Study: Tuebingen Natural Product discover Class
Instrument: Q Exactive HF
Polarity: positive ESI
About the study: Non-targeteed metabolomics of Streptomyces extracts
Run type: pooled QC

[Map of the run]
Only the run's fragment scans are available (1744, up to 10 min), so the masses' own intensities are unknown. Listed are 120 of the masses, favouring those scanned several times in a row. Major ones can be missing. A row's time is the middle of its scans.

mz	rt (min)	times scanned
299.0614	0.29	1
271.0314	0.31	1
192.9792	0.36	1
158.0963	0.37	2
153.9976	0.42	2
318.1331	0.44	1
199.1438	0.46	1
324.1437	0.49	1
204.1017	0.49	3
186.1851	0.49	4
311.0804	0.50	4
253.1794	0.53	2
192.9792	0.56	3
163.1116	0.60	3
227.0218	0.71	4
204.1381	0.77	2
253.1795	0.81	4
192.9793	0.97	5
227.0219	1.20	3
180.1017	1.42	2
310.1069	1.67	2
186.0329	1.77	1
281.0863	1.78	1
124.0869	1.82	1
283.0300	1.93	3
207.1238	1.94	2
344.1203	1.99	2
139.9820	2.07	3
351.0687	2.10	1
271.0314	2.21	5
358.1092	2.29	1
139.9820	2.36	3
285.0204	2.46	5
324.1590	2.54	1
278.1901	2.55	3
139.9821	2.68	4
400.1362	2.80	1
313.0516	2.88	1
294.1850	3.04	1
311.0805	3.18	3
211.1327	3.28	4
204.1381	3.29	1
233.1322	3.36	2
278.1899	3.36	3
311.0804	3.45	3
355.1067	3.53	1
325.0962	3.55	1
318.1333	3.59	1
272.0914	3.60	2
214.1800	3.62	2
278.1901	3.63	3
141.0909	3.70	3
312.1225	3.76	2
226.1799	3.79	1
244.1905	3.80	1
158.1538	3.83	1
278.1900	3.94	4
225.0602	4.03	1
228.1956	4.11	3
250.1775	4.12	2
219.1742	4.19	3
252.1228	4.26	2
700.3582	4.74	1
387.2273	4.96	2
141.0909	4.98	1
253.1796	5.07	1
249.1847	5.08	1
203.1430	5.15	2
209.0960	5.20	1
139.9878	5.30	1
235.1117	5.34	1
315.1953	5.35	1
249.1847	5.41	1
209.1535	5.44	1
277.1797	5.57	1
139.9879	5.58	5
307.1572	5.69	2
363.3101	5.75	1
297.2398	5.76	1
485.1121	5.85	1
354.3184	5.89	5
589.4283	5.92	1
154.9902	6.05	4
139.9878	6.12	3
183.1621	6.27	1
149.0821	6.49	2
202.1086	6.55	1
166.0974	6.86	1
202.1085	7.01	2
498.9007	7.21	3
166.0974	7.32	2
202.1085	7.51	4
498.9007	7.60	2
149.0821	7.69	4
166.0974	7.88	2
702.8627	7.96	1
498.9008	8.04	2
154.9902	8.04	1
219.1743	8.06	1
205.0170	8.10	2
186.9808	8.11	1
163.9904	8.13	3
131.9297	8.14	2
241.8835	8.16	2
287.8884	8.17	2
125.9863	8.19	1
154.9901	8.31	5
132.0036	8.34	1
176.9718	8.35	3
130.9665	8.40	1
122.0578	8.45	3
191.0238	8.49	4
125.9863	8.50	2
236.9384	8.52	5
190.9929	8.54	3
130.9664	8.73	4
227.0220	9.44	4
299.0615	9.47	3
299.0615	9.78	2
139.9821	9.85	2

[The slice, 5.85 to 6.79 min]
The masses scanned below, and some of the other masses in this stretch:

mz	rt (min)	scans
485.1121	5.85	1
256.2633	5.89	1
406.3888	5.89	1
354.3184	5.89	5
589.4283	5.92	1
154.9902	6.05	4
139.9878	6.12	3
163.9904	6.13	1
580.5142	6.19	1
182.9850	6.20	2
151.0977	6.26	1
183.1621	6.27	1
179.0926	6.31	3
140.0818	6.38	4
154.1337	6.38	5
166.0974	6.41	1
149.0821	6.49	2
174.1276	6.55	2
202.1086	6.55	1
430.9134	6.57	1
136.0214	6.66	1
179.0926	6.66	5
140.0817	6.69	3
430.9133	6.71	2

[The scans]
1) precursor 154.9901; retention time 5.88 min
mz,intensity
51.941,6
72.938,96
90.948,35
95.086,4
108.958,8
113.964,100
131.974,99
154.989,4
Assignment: Likely inorganic or metal-containing ion.

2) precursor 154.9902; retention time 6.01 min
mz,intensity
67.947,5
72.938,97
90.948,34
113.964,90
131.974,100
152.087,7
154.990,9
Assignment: Likely inorganic or metal-containing ion.

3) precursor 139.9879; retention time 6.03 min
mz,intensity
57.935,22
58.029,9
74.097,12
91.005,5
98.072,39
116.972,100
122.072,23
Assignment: No confident match or formula.

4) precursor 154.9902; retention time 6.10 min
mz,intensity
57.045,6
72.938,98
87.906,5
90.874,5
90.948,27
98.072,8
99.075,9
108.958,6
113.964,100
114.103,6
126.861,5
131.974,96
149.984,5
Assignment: Likely inorganic or metal-containing ion.

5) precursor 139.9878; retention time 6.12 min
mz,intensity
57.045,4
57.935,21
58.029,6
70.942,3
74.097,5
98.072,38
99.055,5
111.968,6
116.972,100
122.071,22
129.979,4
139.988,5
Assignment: No confident match or formula.

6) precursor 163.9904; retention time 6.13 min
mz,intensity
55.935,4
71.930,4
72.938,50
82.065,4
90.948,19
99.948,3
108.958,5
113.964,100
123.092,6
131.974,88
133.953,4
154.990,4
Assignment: Likely inorganic or metal-containing ion.

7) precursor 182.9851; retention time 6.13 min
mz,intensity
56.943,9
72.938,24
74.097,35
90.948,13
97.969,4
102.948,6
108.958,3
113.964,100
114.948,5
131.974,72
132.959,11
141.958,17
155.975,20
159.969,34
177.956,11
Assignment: Likely inorganic or metal-containing ion.

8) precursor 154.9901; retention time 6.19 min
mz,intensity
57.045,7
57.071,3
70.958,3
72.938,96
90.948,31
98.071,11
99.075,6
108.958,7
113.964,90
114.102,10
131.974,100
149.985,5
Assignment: Likely inorganic or metal-containing ion.

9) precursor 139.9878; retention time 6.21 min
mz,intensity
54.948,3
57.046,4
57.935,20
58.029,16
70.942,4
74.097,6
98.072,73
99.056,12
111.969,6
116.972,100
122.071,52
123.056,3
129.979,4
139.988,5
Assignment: No annotation.

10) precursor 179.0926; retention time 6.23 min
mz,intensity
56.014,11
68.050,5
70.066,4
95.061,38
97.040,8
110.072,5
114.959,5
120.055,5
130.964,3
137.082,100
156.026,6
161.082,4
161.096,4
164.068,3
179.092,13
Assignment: Ion C8H11N4O+, likely [M+H]+ of C8H10N4O; structure open.
Annotated peaks: 179.092: precursor; 161.082: C8H9N4+ (H2O lost); 137.082: C6H9N4+ (C2H2O lost); 120.055: C6H6N3+ (C2H5NO lost); 110.072: C5H8N3+ (C3H3NO lost); 97.040: C4H5N2O+ (C4H6N2 lost); 95.061: C5H7N2+ (C3H4N2O lost); 68.050: C4H6N+ (C4H5N3O lost); 56.014: C2H2NO+ (C6H9N3 lost)

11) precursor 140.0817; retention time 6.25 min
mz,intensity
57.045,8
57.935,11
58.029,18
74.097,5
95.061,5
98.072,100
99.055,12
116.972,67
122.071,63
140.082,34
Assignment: Ion C6H10N3O+, likely [M+H]+ of C6H9N3O; structure open.
Annotated peaks: 140.082: precursor; 122.071: C6H8N3+ (H2O lost); 99.055: C4H7N2O+ (C2H3N lost); 98.072: C4H8N3+ (C2H2O lost); 95.061: C5H7N2+ (CH3NO lost); 58.029: C2H4NO+ (C4H6N2 lost); 57.045: C2H5N2+ (C4H5NO lost)

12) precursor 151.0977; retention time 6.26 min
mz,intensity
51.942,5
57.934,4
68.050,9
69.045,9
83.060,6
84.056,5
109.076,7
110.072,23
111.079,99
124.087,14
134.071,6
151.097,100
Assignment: The ion is C7H11N4+.
Annotated peaks: 151.097: precursor; 134.071: C7H8N3+ (NH3 lost); 124.087: C6H10N3+ (HCN lost); 110.072: C5H8N3+ (C2H3N lost); 109.076: C6H9N2+ (CH2N2 lost); 84.056: C3H6N3+ (C4H5N lost); 83.060: C4H7N2+ (C3H4N2 lost); 69.045: C3H5N2+ (C4H6N2 lost); 68.050: C4H6N+ (C3H5N3 lost)

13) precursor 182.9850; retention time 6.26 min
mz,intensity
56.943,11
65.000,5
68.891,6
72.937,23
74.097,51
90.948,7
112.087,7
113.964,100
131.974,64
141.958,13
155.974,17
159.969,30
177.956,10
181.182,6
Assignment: Likely inorganic or metal-containing ion.

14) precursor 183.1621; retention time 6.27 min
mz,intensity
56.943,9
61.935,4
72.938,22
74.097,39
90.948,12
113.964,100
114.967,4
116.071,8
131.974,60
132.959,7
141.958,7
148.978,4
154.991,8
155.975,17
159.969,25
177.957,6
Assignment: Fragments with one fitting formula: 74.097 C4H12N+.

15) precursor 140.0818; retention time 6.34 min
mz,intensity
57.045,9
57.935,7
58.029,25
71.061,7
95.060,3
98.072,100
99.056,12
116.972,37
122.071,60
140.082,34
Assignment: Ion C6H10N3O+, likely [M+H]+ of C6H9N3O; structure open.
Annotated peaks: 140.082: precursor; 122.071: C6H8N3+ (H2O lost); 99.056: C4H7N2O+ (C2H3N lost); 98.072: C4H8N3+ (C2H2O lost); 71.061: C3H7N2+ (C3H3NO lost); 58.029: C2H4NO+ (C4H6N2 lost); 57.045: C2H5N2+ (C4H5NO lost)

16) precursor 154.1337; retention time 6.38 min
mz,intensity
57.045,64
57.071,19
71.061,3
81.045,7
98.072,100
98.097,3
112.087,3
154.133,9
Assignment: Ion C8H16N3+, likely [M+H]+ of C8H15N3; structure open.
Annotated peaks: 154.133: precursor; 98.072: C4H8N3+ (C4H8 lost); 81.045: C4H5N2+ (C4H11N lost); 57.071: C4H9+ (C4H7N3 lost); 57.045: C2H5N2+ (C6H11N lost)

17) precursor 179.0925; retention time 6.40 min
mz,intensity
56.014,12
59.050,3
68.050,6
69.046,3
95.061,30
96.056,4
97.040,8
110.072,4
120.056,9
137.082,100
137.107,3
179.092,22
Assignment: Ion C8H11N4O+, likely [M+H]+ of C8H10N4O; structure open.
Annotated peaks: 179.092: precursor; 137.082: C6H9N4+ (C2H2O lost); 120.056: C6H6N3+ (C2H5NO lost); 97.040: C4H5N2O+ (C4H6N2 lost); 96.056: C4H6N3+ (C4H5NO lost); 95.061: C5H7N2+ (C3H4N2O lost); 68.050: C4H6N+ (C4H5N3O lost); 56.014: C2H2NO+ (C6H9N3 lost)

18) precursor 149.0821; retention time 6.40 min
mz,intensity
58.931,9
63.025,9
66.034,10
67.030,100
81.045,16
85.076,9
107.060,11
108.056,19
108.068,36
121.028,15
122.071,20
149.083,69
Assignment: Ion C7H9N4+, likely [M+H]+ of C7H8N4; structure open.
Annotated peaks: 149.083: precursor; 122.071: C6H8N3+ (HCN lost); 108.068: C6H8N2+•; 108.056: C5H6N3+ (C2H3N lost); 107.060: C6H7N2+ (CH2N2 lost); 81.045: C4H5N2+ (C3H4N2 lost); 67.030: C3H3N2+ (C4H6N2 lost); 66.034: C4H4N+ (C3H5N3 lost)
Candidates for C7H8N4 [M+H]+, with the chance of each: (2,6-dimethylpyrimidin-4-yl)cyanamide, Cc1cc(NC#N)nc(C)n1 0.07; 5,7-dimethyl-[1,2,4]triazolo[1,5-a]pyrimidine, Cc1cc(C)n2ncnc2n1 0.07; 5,7-dimethyl-[1,2,4]triazolo[4,3-c]pyrimidine, Cc1cc2nncn2c(C)n1 0.05; 5,7-Dimethyl-[1,2,4]triazolo[4,3-a]pyrimidine, Cc1cc(C)n2cnnc2n1 0.03; none of these 0.78

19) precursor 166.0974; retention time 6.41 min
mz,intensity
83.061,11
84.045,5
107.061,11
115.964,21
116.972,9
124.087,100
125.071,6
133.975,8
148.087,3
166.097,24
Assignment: Ion C8H12N3O+, likely [M+H]+ of C8H11N3O; structure open.
Annotated peaks: 166.097: precursor; 125.071: C6H9N2O+ (C2H3N lost); 124.087: C6H10N3+ (C2H2O lost); 107.061: C6H7N2+ (C2H5NO lost); 84.045: C4H6NO+ (C4H6N2 lost); 83.061: C4H7N2+ (C4H5NO lost)

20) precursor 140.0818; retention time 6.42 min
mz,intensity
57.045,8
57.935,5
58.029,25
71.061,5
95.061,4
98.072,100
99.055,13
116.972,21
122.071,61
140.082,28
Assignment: Ion C6H10N3O+, likely [M+H]+ of C6H9N3O; structure open.
Annotated peaks: 140.082: precursor; 122.071: C6H8N3+ (H2O lost); 99.055: C4H7N2O+ (C2H3N lost); 98.072: C4H8N3+ (C2H2O lost); 95.061: C5H7N2+ (CH3NO lost); 71.061: C3H7N2+ (C3H3NO lost); 58.029: C2H4NO+ (C4H6N2 lost); 57.045: C2H5N2+ (C4H5NO lost)

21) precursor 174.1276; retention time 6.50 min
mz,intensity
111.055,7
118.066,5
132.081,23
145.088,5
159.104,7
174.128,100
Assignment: [M+H]+ of C12H15N; best candidate, uncertain: 2,2,4-Trimethyl-1,2-dihydroquinoline, CC1=CC(C)(C)Nc2ccccc21.
Annotated peaks: 174.128: precursor; 159.104: C11H13N+•; 145.088: C10H11N+•; 132.081: C9H10N+ (C3H6 lost); 118.066: C8H8N+ (C4H8 lost)
Candidates for C12H15N [M+H]+, with the chance of each: 2,2,4-Trimethyl-1,2-dihydroquinoline, CC1=CC(C)(C)Nc2ccccc21 0.60; none of these 0.40

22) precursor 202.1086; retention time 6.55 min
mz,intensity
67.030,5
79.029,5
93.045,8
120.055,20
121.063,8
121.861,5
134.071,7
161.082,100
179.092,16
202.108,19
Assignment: The ion is C10H12N5+.
Annotated peaks: 202.108: precursor; 161.082: C8H9N4+ (C2H3N lost); 134.071: C7H8N3+ (C3H4N2 lost); 120.055: C6H6N3+ (C4H6N2 lost); 93.045: C5H5N2+ (C5H7N3 lost); 79.029: C4H3N2+ (C6H9N3 lost); 67.030: C3H3N2+ (C7H9N3 lost)

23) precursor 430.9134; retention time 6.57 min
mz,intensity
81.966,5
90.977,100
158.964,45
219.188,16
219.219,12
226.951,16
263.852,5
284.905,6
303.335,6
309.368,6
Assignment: Likely salt cluster ion.

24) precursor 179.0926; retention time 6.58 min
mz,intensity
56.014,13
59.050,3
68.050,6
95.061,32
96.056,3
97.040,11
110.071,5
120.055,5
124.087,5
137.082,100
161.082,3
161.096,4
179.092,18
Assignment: The ion is C8H11N4O+.
Annotated peaks: 179.092: precursor; 137.082: C6H9N4+ (C2H2O lost); 124.087: C6H10N3+ (C2HNO lost); 120.055: C6H6N3+ (C2H5NO lost); 110.071: C5H8N3+ (C3H3NO lost); 97.040: C4H5N2O+ (C4H6N2 lost); 95.061: C5H7N2+ (C3H4N2O lost); 68.050: C4H6N+ (C4H5N3O lost); 56.014: C2H2NO+ (C6H9N3 lost)

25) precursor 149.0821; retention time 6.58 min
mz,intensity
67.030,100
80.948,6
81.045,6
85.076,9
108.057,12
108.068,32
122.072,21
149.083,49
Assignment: Ion C7H9N4+, likely [M+H]+ of C7H8N4; structure open.
Annotated peaks: 149.083: precursor; 122.072: C6H8N3+ (HCN lost); 108.068: C6H8N2+•; 108.057: C5H6N3+ (C2H3N lost); 81.045: C4H5N2+ (C3H4N2 lost); 67.030: C3H3N2+ (C4H6N2 lost)
Candidates for C7H8N4 [M+H]+, with the chance of each: (2,6-dimethylpyrimidin-4-yl)cyanamide, Cc1cc(NC#N)nc(C)n1 0.07; 5,7-dimethyl-[1,2,4]triazolo[1,5-a]pyrimidine, Cc1cc(C)n2ncnc2n1 0.07; 5,7-dimethyl-[1,2,4]triazolo[4,3-c]pyrimidine, Cc1cc2nncn2c(C)n1 0.05; 5,7-Dimethyl-[1,2,4]triazolo[4,3-a]pyrimidine, Cc1cc(C)n2cnnc2n1 0.03; none of these 0.78

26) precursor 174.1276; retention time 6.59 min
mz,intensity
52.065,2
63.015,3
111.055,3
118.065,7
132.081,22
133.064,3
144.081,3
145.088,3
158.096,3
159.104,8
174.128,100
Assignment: [M+H]+ of C12H15N; probably 2,2,4-Trimethyl-1,2-dihydroquinoline, CC1=CC(C)(C)Nc2ccccc21 or a near isomer. Class: Quinolines and derivatives.
Annotated peaks: 174.128: precursor; 159.104: C11H13N+•; 158.096: C11H12N+ (CH4 lost); 145.088: C10H11N+•; 144.081: C10H10N+ (C2H6 lost); 132.081: C9H10N+ (C3H6 lost); 118.065: C8H8N+ (C4H8 lost)
Candidates for C12H15N [M+H]+, with the chance of each: 2,2,4-Trimethyl-1,2-dihydroquinoline, CC1=CC(C)(C)Nc2ccccc21 0.41; none of these 0.59

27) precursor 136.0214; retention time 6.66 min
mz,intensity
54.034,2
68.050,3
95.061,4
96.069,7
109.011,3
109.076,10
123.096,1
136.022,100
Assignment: Best ion formula, uncertain: C7H6NS+.

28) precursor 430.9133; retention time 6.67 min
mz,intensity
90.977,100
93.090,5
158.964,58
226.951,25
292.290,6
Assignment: Likely salt cluster ion.

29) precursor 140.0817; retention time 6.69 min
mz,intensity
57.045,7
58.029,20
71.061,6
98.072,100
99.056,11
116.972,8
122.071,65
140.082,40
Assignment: Ion C6H10N3O+, likely [M+H]+ of C6H9N3O; structure open.
Annotated peaks: 140.082: precursor; 122.071: C6H8N3+ (H2O lost); 99.056: C4H7N2O+ (C2H3N lost); 98.072: C4H8N3+ (C2H2O lost); 71.061: C3H7N2+ (C3H3NO lost); 58.029: C2H4NO+ (C4H6N2 lost); 57.045: C2H5N2+ (C4H5NO lost)
Candidates for C6H9N3O [M+H]+, with the chance of each: N-(1-methylpyrazol-4-yl)acetamide, CC(=O)Nc1cnn(C)c1 0.06; N-(2-methyl-1H-imidazol-5-yl)acetamide, CC(=O)Nc1cnc(C)[nH]1 0.06; none of these 0.88

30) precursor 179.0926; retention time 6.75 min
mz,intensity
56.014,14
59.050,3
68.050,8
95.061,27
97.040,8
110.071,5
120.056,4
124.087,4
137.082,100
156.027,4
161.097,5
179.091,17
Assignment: Ion C8H11N4O+, likely [M+H]+ of C8H10N4O; structure open.
Annotated peaks: 179.091: precursor; 137.082: C6H9N4+ (C2H2O lost); 110.071: C5H8N3+ (C3H3NO lost); 97.040: C4H5N2O+ (C4H6N2 lost); 95.061: C5H7N2+ (C3H4N2O lost); 68.050: C4H6N+ (C4H5N3O lost); 56.014: C2H2NO+ (C6H9N3 lost)

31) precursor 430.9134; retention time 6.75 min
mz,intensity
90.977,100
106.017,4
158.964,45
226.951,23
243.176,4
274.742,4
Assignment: Likely salt cluster ion.

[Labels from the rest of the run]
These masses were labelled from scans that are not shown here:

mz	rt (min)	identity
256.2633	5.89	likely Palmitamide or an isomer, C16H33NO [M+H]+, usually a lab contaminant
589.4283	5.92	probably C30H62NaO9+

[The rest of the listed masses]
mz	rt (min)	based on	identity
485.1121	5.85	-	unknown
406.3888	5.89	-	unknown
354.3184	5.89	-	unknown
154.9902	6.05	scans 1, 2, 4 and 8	probably an inorganic or metal-containing ion
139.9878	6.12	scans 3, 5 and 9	unknown
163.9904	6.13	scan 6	probably an inorganic or metal-containing ion
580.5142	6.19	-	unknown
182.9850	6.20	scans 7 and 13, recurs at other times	probably an inorganic or metal-containing ion (perhaps background, or a peak's tail)
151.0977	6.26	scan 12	C7H11N4+
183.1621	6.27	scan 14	unknown
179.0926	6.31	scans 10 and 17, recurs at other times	probably C8H10N4O [M+H]+ (perhaps background, or a peak's tail)
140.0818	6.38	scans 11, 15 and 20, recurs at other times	probably C6H9N3O [M+H]+ (perhaps background, or a peak's tail)
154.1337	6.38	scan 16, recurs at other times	probably C8H15N3 [M+H]+ (perhaps background, or a peak's tail)
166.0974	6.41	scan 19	probably C8H11N3O [M+H]+
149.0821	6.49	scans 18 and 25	probably C7H8N4 [M+H]+
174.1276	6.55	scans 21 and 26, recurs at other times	likely 2,2,4-Trimethyl-1,2-dihydroquinoline or an isomer, C12H15N [M+H]+, usually a lab contaminant (perhaps background, or a peak's tail)
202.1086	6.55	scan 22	C10H12N5+
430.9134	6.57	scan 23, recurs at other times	probably a salt cluster ion (perhaps background, or a peak's tail)
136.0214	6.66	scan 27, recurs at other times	tentatively C7H6NS+ (perhaps background, or a peak's tail)
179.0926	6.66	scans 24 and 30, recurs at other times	probably C8H10N4O [M+H]+ (perhaps background, or a peak's tail)
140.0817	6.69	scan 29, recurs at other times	probably C6H9N3O [M+H]+ (perhaps background, or a peak's tail)
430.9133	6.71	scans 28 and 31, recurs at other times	probably a salt cluster ion (perhaps background, or a peak's tail)